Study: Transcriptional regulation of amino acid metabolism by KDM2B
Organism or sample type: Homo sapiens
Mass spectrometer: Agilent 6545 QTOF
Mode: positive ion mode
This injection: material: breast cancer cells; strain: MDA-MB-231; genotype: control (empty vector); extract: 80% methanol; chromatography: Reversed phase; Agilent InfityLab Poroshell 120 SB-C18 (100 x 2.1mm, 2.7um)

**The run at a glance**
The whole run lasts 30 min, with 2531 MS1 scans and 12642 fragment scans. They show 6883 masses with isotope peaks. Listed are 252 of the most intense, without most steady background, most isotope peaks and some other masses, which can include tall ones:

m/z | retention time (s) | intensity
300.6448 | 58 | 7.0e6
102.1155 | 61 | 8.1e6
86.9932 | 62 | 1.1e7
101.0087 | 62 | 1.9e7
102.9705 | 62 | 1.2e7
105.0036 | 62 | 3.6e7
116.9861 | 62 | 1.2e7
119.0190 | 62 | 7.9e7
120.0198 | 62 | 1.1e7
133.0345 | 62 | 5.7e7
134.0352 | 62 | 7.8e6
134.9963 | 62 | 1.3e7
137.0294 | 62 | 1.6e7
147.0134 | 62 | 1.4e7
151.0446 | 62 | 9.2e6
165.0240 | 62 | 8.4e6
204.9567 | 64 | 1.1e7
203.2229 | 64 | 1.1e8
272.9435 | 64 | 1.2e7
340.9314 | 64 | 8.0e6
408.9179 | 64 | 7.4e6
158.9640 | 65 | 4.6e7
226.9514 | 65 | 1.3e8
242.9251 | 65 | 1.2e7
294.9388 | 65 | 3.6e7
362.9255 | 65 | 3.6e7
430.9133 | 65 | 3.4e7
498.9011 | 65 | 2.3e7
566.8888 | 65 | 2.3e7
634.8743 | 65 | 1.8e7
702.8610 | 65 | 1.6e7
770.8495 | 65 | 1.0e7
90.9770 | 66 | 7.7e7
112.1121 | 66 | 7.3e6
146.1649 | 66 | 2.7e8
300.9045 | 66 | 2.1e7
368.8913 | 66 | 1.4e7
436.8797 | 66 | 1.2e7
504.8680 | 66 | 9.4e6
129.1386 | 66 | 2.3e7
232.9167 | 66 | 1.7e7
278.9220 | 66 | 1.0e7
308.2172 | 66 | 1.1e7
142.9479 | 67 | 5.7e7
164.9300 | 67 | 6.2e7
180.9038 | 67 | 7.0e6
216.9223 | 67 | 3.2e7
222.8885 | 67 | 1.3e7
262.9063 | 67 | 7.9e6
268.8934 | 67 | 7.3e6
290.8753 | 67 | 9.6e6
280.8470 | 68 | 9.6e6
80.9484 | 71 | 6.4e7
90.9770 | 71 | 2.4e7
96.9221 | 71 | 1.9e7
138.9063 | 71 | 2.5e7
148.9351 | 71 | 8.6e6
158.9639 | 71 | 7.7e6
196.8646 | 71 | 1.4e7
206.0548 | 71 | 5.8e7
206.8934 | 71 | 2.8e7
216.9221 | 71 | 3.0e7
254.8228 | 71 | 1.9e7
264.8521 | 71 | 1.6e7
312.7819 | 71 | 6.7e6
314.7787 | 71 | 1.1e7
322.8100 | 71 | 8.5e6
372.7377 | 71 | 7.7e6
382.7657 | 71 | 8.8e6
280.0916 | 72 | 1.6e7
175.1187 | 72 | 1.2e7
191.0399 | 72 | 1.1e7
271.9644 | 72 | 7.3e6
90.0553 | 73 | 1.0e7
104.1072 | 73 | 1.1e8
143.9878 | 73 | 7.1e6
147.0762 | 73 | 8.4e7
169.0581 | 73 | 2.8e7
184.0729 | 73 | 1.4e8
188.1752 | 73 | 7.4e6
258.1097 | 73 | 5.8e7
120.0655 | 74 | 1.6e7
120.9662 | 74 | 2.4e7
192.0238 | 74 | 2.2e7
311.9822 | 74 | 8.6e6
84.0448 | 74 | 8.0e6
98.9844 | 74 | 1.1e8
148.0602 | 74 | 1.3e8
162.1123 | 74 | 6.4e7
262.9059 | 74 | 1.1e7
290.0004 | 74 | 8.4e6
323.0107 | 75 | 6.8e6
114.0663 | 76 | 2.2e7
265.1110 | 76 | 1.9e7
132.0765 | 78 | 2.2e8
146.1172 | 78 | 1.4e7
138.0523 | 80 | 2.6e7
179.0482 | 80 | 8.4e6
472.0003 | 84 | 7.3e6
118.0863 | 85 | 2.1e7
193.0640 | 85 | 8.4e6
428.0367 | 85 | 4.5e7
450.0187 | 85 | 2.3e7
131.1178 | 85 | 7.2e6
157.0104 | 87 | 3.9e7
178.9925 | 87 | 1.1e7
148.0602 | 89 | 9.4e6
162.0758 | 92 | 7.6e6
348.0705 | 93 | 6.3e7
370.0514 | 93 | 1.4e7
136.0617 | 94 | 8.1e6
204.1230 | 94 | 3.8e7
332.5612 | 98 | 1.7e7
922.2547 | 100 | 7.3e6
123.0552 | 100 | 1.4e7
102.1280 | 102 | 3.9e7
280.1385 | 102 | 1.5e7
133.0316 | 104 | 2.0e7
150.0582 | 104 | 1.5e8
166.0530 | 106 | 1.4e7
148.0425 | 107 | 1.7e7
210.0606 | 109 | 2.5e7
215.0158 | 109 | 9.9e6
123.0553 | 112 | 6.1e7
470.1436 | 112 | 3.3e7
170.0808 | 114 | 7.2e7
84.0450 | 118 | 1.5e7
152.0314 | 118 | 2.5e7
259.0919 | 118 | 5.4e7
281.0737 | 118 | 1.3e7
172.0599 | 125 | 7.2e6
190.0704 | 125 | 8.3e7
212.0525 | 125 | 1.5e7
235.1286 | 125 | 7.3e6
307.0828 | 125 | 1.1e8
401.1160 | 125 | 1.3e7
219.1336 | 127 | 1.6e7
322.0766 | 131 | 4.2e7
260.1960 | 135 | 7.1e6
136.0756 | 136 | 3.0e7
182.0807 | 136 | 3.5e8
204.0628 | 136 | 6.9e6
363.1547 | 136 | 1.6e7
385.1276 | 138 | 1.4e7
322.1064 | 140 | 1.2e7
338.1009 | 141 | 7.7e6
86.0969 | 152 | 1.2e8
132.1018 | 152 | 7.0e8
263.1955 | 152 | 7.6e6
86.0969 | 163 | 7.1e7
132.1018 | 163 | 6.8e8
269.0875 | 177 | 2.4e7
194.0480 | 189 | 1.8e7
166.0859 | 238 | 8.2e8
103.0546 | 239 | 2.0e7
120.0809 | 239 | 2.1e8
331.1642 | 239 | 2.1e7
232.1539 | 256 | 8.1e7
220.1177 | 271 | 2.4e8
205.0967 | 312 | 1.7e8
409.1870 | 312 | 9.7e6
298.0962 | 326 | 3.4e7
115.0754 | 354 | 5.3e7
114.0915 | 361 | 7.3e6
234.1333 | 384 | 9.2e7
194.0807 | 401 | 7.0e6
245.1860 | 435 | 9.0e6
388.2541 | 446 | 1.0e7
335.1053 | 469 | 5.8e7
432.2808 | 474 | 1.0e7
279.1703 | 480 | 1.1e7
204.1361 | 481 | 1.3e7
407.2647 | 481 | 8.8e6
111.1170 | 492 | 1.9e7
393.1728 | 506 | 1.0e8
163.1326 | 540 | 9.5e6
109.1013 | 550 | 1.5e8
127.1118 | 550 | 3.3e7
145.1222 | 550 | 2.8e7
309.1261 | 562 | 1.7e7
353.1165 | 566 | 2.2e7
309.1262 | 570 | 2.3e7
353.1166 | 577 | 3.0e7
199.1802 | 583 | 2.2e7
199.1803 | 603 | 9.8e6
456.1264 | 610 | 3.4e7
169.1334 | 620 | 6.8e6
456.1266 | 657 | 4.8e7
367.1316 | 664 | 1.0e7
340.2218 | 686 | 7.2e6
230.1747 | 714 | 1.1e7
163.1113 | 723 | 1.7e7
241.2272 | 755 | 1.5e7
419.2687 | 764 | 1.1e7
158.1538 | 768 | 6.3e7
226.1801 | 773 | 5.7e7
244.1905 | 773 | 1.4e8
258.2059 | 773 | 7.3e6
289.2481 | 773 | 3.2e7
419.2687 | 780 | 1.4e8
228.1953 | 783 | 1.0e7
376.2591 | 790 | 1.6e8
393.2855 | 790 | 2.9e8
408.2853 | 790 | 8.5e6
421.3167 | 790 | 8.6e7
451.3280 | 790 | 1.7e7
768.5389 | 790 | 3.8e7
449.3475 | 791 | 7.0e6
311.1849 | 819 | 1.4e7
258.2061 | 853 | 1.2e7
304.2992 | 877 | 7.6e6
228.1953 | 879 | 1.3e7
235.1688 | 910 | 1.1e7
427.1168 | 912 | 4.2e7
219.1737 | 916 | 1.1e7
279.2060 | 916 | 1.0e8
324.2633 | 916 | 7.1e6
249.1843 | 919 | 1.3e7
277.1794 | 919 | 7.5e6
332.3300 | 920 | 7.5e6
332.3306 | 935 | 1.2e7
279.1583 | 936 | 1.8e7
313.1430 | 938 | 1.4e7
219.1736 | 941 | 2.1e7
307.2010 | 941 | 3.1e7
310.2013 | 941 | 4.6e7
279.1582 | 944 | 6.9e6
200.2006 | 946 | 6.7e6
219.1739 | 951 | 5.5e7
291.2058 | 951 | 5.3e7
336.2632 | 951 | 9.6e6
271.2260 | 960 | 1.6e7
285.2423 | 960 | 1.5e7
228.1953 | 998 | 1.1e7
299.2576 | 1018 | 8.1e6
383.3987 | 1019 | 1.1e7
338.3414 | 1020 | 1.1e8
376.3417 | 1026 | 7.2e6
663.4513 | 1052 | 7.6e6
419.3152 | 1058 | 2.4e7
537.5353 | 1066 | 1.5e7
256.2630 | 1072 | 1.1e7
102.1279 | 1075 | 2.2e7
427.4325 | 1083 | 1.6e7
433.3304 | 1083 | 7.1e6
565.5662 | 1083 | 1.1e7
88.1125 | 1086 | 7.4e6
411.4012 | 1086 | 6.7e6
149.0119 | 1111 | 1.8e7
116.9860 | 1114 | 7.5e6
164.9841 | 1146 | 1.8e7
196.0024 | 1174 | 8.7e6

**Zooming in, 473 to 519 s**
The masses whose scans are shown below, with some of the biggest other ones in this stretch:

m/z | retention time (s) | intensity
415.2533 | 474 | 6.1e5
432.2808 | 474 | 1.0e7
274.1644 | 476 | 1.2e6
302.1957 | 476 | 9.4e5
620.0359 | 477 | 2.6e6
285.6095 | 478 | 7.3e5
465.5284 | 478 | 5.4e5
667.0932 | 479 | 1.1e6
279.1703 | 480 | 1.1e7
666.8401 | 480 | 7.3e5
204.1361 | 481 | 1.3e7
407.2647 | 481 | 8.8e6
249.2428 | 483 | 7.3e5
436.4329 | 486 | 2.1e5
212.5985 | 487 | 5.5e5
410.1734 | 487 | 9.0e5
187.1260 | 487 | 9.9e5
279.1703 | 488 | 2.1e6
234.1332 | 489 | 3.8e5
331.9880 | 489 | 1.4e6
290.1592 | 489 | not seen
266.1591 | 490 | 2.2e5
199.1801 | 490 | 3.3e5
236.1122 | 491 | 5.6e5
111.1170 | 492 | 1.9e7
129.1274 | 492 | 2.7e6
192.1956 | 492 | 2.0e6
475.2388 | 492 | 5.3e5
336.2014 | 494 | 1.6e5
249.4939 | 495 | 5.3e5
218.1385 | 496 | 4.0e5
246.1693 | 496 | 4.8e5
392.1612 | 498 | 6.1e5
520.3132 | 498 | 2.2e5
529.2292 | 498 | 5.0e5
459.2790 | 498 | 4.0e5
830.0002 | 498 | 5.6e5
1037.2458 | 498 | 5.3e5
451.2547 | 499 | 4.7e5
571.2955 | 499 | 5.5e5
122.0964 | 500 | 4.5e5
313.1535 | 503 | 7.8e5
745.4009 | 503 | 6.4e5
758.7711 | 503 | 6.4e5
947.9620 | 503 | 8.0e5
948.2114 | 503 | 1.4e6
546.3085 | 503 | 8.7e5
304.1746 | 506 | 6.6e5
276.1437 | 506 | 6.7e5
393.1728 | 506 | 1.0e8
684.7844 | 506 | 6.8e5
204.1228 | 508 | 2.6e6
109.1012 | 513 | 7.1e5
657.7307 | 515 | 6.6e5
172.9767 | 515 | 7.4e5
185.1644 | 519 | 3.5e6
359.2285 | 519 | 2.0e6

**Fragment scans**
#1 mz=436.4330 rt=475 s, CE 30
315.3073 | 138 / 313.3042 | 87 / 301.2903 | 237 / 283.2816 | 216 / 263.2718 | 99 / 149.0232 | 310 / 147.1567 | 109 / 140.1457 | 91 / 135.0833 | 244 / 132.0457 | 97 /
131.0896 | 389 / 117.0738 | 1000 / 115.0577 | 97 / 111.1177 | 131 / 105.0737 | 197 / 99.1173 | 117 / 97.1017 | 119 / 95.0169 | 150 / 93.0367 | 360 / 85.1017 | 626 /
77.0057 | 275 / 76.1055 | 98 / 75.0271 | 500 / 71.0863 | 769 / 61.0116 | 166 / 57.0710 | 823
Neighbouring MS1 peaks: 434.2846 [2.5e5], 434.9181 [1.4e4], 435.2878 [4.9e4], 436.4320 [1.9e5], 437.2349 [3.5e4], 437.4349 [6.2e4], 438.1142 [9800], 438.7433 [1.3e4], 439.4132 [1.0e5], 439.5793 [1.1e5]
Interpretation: Small ions: 111.1177 C8H15+, 99.1173 C7H15+, 97.1017 C7H13+, 85.1017 C6H13+, 71.0863 C5H11+.

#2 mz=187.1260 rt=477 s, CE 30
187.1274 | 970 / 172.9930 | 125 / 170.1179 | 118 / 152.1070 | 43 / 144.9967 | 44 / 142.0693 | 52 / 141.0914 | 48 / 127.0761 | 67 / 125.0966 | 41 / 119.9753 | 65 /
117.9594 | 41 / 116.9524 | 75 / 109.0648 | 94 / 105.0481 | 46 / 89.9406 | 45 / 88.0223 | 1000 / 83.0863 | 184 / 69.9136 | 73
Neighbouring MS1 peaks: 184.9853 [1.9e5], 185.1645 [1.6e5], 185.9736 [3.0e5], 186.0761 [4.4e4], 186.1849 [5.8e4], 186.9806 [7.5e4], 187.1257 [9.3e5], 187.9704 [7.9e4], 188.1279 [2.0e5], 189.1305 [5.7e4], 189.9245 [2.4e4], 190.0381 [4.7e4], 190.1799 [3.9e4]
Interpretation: Best ion formula, uncertain: C9H19N2S+. A better scan would help confirm this. Estimated probability 0.72.
Structure candidates for C9H18N2S [M+H]+, most likely first:
  3-cyclohexyl-1,1-dimethylthiourea, CN(C)C(=S)NC1CCCCC1, p=28%
  other, p=72%
Peaks:
  187.1274 C9H19N2S+ precursor
  142.0693 C7H12NS+
  105.0481 C3H9N2S+
  88.0223 C3H6NS+
  83.0863 C6H11+

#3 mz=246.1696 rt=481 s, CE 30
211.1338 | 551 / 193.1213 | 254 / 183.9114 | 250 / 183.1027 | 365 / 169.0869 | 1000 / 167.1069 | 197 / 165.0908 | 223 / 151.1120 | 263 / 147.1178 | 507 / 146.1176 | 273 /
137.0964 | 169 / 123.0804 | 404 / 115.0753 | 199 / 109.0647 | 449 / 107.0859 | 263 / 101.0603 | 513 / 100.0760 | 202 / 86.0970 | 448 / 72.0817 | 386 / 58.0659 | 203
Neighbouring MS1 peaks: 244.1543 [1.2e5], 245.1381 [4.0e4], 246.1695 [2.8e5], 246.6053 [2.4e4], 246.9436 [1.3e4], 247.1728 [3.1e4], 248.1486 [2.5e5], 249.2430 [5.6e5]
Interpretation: The ion is C12H24NO4+. Estimated probability 0.99.
Peaks:
  211.1338 C12H19O3+
  183.1027 C10H15O3+
  169.0869 C9H13O3+
  167.1069 C10H15O2+
  165.0908 C10H13O2+
  151.1120 C10H15O+
  147.1178 C11H15+
  137.0964 C9H13O+
  123.0804 C8H11O+
  115.0753 C6H11O2+
  109.0647 C7H9O+
  107.0859 C8H11+
  101.0603 C5H9O2+

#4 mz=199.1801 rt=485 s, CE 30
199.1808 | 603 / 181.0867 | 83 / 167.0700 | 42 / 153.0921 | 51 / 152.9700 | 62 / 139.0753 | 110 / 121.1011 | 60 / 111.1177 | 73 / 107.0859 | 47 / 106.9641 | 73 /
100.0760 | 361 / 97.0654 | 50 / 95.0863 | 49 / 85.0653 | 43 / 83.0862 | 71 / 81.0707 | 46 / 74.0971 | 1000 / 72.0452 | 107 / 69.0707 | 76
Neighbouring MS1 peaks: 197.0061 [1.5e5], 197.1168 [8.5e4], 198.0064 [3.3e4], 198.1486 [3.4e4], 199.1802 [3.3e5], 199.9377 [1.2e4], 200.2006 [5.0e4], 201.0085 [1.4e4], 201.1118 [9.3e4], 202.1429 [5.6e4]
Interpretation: Ion C11H23N2O+, likely [M+H]+ of C11H22N2O; structure open. Estimated probability 0.93. Likely class: Organic carbonic acids and derivatives.
Structure candidates for C11H22N2O [M+H]+, most likely first:
  3-cyclohexyl-1,1-diethylurea, CCN(CC)C(=O)NC1CCCCC1, p=16%
  other, p=84%
Peaks:
  199.1808 C11H23N2O+ precursor
  121.1011 C9H13+
  111.1177 C8H15+
  107.0859 C8H11+
  100.0760 C5H10NO+
  97.0654 C6H9O+
  95.0863 C7H11+
  85.0653 C5H9O+
  83.0862 C6H11+
  81.0707 C6H9+
  74.0971 C4H12N+
  72.0452 C3H6NO+
  69.0707 C5H9+

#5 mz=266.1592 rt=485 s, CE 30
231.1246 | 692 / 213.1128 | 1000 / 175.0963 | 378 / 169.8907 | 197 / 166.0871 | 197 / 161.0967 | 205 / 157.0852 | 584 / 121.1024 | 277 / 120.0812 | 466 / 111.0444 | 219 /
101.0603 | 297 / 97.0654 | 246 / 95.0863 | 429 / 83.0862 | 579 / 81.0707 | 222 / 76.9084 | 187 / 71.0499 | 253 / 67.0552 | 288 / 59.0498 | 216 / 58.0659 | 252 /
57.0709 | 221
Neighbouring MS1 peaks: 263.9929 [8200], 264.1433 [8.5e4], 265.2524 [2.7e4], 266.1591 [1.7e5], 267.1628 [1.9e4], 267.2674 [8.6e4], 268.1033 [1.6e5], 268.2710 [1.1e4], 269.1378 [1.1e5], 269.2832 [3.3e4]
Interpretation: The ion is C11H24NO6+. Estimated probability 1.00. Likely class: Hydroxy acids and derivatives.
Peaks:
  213.1128 C11H17O4+
  175.0963 C8H15O4+
  166.0871 C9H12NO2+
  121.1024 C9H13+
  111.0444 C6H7O2+
  101.0603 C5H9O2+
  97.0654 C6H9O+
  95.0863 C7H11+
  83.0862 C6H11+
  81.0707 C6H9+
  71.0499 C4H7O+
  67.0552 C5H7+
  59.0498 C3H7O+
  57.0709 C4H9+

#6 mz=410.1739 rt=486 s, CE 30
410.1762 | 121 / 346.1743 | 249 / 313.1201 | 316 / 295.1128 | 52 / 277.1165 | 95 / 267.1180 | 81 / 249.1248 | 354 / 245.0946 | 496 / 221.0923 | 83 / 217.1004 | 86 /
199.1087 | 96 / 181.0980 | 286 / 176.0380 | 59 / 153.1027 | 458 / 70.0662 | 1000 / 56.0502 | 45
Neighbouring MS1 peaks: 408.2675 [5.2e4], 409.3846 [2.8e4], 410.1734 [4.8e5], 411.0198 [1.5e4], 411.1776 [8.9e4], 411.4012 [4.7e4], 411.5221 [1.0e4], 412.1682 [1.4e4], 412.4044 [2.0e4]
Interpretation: Ion C19H28N3O5S+, likely [M+H]+ of C19H27N3O5S; structure open. Estimated probability 0.99. Likely class: Polypeptides.
Structure candidates for C19H27N3O5S [M+H]+, most likely first:
  CS(=O)CCC(NC(=O)C1CCCN1)C(=O)NC(Cc1ccccc1)C(=O)O (in silico), p=22%
  other, p=78%
Peaks:
  410.1762 C19H28N3O5S+ precursor
  313.1201 C17H17N2O4+
  295.1128 C14H19N2O3S+
  267.1180 C13H19N2O2S+
  249.1248 C13H17N2O3+
  221.0923 C11H13N2O3+
  217.1004 C9H17N2O2S+
  199.1087 C9H15N2O3+
  181.0980 C9H13N2O2+
  176.0380 C6H10NO3S+
  153.1027 C8H13N2O+
  70.0662 C4H8N+
  56.0502 C3H6N+

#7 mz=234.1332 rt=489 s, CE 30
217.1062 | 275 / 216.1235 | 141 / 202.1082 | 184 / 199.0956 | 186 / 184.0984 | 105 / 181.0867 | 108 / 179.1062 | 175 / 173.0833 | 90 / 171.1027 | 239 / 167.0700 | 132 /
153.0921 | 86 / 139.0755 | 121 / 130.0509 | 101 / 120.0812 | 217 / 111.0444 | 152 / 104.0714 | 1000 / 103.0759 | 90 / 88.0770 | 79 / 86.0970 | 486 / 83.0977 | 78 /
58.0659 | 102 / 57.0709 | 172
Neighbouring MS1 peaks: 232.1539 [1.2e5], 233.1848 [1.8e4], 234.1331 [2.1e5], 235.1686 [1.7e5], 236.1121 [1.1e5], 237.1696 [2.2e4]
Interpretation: The ion is C10H20NO5+. Estimated probability 1.00.
Peaks:
  216.1235 C10H18NO4+
  202.1082 C9H16NO4+
  184.0984 C9H14NO3+
  181.0867 C10H13O3+
  171.1027 C9H15O3+
  167.0700 C9H11O3+
  153.0921 C9H13O2+
  139.0755 C8H11O2+
  111.0444 C6H7O2+
  103.0759 C5H11O2+
  57.0709 C4H9+

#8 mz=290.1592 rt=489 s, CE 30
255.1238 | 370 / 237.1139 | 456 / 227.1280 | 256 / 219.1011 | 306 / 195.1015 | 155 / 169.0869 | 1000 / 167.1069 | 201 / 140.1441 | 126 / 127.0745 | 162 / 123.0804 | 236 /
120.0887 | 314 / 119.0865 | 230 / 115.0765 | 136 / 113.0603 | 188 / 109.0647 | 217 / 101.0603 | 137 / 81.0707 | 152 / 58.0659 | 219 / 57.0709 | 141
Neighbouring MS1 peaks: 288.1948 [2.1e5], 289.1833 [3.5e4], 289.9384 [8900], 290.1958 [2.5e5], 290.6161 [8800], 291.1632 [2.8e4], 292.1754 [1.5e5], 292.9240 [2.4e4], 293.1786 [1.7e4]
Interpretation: The ion is C13H24NO6+. Estimated probability 0.99.
Peaks:
  255.1238 C13H19O5+
  237.1139 C13H17O4+
  227.1280 C12H19O4+
  195.1015 C11H15O3+
  169.0869 C9H13O3+
  167.1069 C10H15O2+
  123.0804 C8H11O+
  119.0865 C9H11+
  115.0765 C6H11O2+
  113.0603 C6H9O2+
  109.0647 C7H9O+
  101.0603 C5H9O2+
  81.0707 C6H9+
  57.0709 C4H9+

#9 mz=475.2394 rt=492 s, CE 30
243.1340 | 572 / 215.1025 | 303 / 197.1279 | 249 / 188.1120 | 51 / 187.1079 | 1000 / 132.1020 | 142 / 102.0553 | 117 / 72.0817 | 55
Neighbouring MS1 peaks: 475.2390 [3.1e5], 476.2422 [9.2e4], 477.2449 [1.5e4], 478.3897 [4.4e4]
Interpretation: The ion is C20H35N4O9+. Estimated probability 0.98. Likely class: Polypeptides.
Peaks:
  243.1340 C11H19N2O4+
  215.1025 C9H15N2O4+
  187.1079 C8H15N2O3+
  132.1020 C6H14NO2+
  102.0553 C4H8NO2+
  72.0817 C4H10N+

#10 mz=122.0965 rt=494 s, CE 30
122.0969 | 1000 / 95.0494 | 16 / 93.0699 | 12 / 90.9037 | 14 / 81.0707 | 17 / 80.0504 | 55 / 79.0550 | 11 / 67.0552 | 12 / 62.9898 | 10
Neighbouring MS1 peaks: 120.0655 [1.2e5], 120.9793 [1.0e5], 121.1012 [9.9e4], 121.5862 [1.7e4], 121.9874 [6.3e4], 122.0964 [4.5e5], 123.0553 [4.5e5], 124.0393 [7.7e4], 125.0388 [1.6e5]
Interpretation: The ion is C8H12N+. Estimated probability 0.99.
Peaks:
  122.0969 C8H12N+ precursor
  93.0699 C7H9+
  81.0707 C6H9+
  80.0504 C5H6N+
  79.0550 C6H7+
  67.0552 C5H7+

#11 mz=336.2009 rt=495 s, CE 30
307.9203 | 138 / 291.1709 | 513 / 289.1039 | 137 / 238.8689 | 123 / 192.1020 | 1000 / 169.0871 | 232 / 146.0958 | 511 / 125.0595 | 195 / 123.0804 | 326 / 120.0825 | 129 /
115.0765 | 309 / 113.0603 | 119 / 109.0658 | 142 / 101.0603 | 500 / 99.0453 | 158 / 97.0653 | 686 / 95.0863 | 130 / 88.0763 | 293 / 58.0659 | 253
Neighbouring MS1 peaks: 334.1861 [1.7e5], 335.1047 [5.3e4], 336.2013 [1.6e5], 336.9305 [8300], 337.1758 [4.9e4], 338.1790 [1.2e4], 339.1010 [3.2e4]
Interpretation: The ion is C15H30NO7+. A better scan would help confirm this. Estimated probability 0.95.
Peaks:
  169.0871 C9H13O3+
  125.0595 C7H9O2+
  123.0804 C8H11O+
  115.0765 C6H11O2+
  113.0603 C6H9O2+
  109.0658 C7H9O+
  101.0603 C5H9O2+
  99.0453 C5H7O2+
  97.0653 C6H9O+
  95.0863 C7H11+

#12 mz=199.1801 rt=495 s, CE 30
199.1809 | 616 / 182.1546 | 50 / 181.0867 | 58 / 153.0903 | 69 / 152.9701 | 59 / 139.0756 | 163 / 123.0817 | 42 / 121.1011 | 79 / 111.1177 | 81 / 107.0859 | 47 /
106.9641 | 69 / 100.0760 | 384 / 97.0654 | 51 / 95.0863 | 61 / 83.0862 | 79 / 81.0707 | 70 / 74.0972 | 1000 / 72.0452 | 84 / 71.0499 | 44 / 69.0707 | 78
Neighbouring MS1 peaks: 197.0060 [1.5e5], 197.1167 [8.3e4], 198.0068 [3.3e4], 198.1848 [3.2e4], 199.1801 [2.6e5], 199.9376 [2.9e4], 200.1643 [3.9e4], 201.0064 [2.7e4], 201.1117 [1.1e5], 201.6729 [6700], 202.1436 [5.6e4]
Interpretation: Ion C11H23N2O+, likely [M+H]+ of C11H22N2O; structure open. Estimated probability 0.91. Likely class: Organic carbonic acids and derivatives.
Structure candidates for C11H22N2O [M+H]+, most likely first:
  3-cyclohexyl-1,1-diethylurea, CCN(CC)C(=O)NC1CCCCC1, p=42%
  3-(cyclopentylmethyl)-1,1-diethylurea, CCN(CC)C(=O)NCC1CCCC1, p=6%
  other, p=52%
Peaks:
  199.1809 C11H23N2O+ precursor
  182.1546 C11H20NO+
  121.1011 C9H13+
  111.1177 C8H15+
  107.0859 C8H11+
  100.0760 C5H10NO+
  97.0654 C6H9O+
  95.0863 C7H11+
  83.0862 C6H11+
  81.0707 C6H9+
  74.0972 C4H12N+
  72.0452 C3H6NO+
  71.0499 C4H7O+
  69.0707 C5H9+

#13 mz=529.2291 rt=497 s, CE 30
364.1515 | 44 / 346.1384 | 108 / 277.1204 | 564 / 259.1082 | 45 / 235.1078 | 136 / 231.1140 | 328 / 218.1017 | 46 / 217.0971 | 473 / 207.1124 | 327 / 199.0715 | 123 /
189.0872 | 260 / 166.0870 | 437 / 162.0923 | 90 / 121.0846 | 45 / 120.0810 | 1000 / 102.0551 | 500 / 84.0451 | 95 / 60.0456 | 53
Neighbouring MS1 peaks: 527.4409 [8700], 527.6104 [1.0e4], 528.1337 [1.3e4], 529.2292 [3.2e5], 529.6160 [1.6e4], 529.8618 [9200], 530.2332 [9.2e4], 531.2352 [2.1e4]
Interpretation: Ion C26H33N4O8+, likely [M+H]+ of C26H32N4O8; structure open. Estimated probability 0.96. Likely class: Polypeptides.
Structure candidates for C26H32N4O8 [M+H]+, most likely first:
  NC(Cc1ccccc1)C(=O)NC(CO)C(=O)NC(CCC(=O)O)C(=O)NC(Cc1ccccc1)C(=O)O (in silico), p=7%
  NC(CCC(=O)O)C(=O)NC(Cc1ccccc1)C(=O)NC(CO)C(=O)NC(Cc1ccccc1)C(=O)O (in silico), p=4%
  NC(Cc1ccccc1)C(=O)NC(CCC(=O)O)C(=O)NC(CO)C(=O)NC(Cc1ccccc1)C(=O)O (in silico), p=3%
  other, p=86%
Peaks:
  364.1515 C17H22N3O6+
  346.1384 C14H22N2O8+•
  259.1082 C14H15N2O3+
  235.1078 C12H15N2O3+
  231.1140 C13H15N2O2+
  217.0971 C12H13N2O2+
  199.0715 C8H11N2O4+
  189.0872 C7H13N2O4+
  166.0870 C9H12NO2+
  162.0923 C10H12NO+
  120.0810 C8H10N+
  102.0551 C4H8NO2+
  84.0451 C4H6NO+
  60.0456 C2H6NO+

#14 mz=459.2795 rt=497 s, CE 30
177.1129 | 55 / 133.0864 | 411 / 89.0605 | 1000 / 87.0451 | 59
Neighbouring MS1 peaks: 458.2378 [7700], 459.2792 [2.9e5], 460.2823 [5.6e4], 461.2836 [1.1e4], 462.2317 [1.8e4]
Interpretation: decaethylene glycol, OCCOCCOCCOCCOCCOCCOCCOCCOCCOCCO; C20H42O11, [M+H]+. No standard was run. Estimated probability 0.92. Likely class: Organooxygen compounds.
Structure candidates for C20H42O11 [M+H]+, most likely first:
  decaethylene glycol, OCCOCCOCCOCCOCCOCCOCCOCCOCCOCCO, p=92%
  other, p=8%
Peaks:
  177.1129 C8H17O4+
  133.0864 C6H13O3+
  89.0605 C4H9O2+
  87.0451 C4H7O2+

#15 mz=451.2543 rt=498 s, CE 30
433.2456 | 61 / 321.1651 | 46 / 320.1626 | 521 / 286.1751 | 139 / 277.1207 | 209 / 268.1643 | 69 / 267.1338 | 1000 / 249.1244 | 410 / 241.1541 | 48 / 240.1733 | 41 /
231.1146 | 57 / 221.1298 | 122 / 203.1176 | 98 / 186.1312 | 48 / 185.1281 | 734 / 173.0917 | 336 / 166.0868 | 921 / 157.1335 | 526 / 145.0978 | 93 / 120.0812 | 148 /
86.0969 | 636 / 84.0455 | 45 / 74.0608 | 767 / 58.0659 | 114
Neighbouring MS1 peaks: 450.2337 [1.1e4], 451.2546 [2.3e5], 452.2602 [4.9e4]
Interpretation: Ion C22H35N4O6+, likely [M+H]+ of C22H34N4O6; structure open. Estimated probability 1.00.
Peaks:
  433.2456 C22H33N4O5+
  320.1626 C16H22N3O4+
  249.1244 C13H17N2O3+
  231.1146 C13H15N2O2+
  221.1298 C12H17N2O2+
  166.0868 C9H12NO2+
  157.1335 C8H17N2O+
  145.0978 C6H13N2O2+
  120.0812 C8H10N+
  86.0969 C5H12N+
  84.0455 C4H6NO+
  74.0608 C3H8NO+
  58.0659 C3H8N+

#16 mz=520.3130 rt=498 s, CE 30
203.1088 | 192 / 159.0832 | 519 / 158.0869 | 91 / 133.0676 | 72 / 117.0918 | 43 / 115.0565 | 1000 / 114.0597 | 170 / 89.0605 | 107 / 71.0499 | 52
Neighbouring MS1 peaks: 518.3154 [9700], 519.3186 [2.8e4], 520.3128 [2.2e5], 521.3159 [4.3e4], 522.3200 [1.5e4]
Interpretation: Small ions: 89.0605 C4H9O2+, 71.0499 C4H7O+.

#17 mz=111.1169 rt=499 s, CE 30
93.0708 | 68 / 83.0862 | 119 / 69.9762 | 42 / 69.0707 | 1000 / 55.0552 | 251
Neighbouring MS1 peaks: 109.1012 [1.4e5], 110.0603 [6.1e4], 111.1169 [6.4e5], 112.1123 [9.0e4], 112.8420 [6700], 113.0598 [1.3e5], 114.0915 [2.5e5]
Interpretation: The ion is C8H15+. Estimated probability 1.00.
Peaks:
  83.0862 C6H11+
  69.0707 C5H9+
  55.0552 C4H7+

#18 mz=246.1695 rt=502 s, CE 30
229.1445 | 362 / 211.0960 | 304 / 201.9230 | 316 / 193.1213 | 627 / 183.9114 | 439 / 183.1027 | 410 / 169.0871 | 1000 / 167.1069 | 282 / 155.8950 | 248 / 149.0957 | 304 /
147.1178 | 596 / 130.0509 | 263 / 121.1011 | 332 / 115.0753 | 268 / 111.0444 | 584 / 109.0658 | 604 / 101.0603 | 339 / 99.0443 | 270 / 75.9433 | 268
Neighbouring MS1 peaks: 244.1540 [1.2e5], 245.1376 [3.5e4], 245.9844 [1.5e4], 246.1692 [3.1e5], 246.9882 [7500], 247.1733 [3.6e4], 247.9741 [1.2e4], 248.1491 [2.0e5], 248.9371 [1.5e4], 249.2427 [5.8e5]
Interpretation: The ion is C12H24NO4+. Estimated probability 0.96.
Peaks:
  229.1445 C12H21O4+
  183.1027 C10H15O3+
  169.0871 C9H13O3+
  167.1069 C10H15O2+
  149.0957 C10H13O+
  147.1178 C11H15+
  130.0509 C5H8NO3+
  121.1011 C9H13+
  115.0753 C6H11O2+
  111.0444 C6H7O2+
  109.0658 C7H9O+
  101.0603 C5H9O2+
  99.0443 C5H7O2+

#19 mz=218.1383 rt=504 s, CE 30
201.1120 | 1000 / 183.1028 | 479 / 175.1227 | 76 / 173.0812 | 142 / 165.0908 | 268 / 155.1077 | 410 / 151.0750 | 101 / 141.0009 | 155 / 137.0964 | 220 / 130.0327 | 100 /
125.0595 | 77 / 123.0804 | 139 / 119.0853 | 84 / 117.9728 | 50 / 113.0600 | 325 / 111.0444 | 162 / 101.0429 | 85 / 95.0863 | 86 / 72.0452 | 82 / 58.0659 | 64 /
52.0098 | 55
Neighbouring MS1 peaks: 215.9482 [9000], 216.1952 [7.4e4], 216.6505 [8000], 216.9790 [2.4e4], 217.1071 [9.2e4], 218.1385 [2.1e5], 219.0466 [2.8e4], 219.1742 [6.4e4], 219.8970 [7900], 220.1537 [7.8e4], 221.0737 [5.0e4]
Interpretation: Ion C10H20NO4+, likely [M+NH4]+ of C10H16O4; structure open. Estimated probability 0.99.
Structure candidates for C10H16O4 [M+NH4]+, most likely first:
  Camphoric acid, CC1(C(=O)O)CCC(C(=O)O)C1(C)C, p=37%
  5,7-dioxodecanoic acid, CCCC(=O)CC(=O)CCCC(=O)O, p=5%
  2-[1-(carboxymethyl)cyclohexyl]acetic acid, O=C(O)CC1(CC(=O)O)CCCCC1, p=3%
  other, p=55%
Peaks:
  201.1120 C10H17O4+
  183.1028 C10H15O3+
  173.0812 C8H13O4+
  165.0908 C10H13O2+
  155.1077 C9H15O2+
  151.0750 C9H11O2+
  137.0964 C9H13O+
  125.0595 C7H9O2+
  123.0804 C8H11O+
  119.0853 C9H11+
  113.0600 C6H9O2+
  111.0444 C6H7O2+
  95.0863 C7H11+

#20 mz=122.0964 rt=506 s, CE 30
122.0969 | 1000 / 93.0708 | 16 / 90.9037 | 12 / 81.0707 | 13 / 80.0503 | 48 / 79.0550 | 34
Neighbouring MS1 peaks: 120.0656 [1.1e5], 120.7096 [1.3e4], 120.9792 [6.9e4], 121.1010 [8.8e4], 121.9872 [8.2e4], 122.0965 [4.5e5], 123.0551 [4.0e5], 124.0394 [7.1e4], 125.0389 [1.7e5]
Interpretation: The ion is C8H12N+. Estimated probability 0.93.
Peaks:
  122.0969 C8H12N+ precursor
  93.0708 C7H9+
  81.0707 C6H9+
  80.0503 C5H6N+
  79.0550 C6H7+

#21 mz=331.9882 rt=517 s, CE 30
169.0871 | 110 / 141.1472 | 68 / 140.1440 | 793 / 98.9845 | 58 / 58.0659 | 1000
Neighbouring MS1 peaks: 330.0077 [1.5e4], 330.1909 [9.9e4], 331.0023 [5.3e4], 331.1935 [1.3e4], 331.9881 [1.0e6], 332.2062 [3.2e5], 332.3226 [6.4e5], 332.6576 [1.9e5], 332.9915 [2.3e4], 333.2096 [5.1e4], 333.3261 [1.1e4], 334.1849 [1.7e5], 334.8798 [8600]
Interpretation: Not annotated. The spectrum may be mixed.

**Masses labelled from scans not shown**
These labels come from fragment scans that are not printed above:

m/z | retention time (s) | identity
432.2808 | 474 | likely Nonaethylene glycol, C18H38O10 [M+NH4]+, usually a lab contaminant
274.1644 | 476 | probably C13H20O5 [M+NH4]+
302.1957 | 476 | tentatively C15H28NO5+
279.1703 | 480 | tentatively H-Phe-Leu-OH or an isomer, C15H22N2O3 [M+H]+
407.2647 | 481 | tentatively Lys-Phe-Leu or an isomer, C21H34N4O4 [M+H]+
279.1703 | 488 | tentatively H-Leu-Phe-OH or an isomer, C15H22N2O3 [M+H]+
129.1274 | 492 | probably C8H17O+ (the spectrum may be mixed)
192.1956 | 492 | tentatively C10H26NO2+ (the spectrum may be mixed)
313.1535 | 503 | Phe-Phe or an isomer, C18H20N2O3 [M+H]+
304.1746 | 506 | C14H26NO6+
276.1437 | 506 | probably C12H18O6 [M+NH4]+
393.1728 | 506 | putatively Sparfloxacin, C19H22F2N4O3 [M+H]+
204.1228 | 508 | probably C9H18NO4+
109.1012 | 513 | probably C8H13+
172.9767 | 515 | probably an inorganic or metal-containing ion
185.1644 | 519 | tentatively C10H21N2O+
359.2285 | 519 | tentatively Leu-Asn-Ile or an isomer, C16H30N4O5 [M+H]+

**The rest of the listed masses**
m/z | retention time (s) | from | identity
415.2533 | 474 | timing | probably [M+H]+ of the molecule that gives 432.2808 (likely Nonaethylene glycol), usually a lab contaminant
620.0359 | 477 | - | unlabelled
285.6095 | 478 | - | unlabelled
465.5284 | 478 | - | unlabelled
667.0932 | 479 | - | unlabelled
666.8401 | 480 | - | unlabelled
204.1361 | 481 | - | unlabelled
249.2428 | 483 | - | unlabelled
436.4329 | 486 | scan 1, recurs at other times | unlabelled (perhaps background, or a peak's tail)
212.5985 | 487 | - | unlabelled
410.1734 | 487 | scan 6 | probably C19H27N3O5S [M+H]+
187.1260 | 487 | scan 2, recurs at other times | tentatively C9H19N2S+ (perhaps background, or a peak's tail)
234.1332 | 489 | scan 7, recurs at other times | C10H20NO5+ (perhaps background, or a peak's tail)
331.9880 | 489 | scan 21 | unlabelled
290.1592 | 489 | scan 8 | C13H24NO6+ (not in the survey scan, so doubtful)
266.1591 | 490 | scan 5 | C11H24NO6+
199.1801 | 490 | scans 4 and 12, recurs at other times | probably C11H22N2O [M+H]+ (perhaps background, or a peak's tail)
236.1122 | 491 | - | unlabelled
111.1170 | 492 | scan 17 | C8H15+
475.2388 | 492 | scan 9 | C20H35N4O9+
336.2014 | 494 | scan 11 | probably C15H30NO7+
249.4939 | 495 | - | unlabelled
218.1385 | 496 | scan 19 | probably C10H16O4 [M+NH4]+
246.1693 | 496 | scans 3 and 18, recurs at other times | C12H24NO4+ (perhaps background, or a peak's tail)
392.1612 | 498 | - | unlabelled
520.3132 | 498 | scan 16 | unlabelled
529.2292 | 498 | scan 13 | probably C26H32N4O8 [M+H]+
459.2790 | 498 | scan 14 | decaethylene glycol, C20H42O11 [M+H]+, usually a lab contaminant
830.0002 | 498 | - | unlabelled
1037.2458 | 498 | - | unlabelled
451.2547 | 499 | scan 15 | probably C22H34N4O6 [M+H]+
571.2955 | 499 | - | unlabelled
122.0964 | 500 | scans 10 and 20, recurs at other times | C8H12N+ (perhaps background, or a peak's tail)
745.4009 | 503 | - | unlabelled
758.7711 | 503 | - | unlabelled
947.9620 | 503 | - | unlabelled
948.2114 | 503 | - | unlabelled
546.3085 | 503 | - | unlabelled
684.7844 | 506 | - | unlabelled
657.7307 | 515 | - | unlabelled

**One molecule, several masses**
- At 474 s, 2 masses probably come from one molecule, likely Nonaethylene glycol (C18H38O10), usually a lab contaminant: 432.2808 [M+NH4]+ and 415.2533 [M+H]+.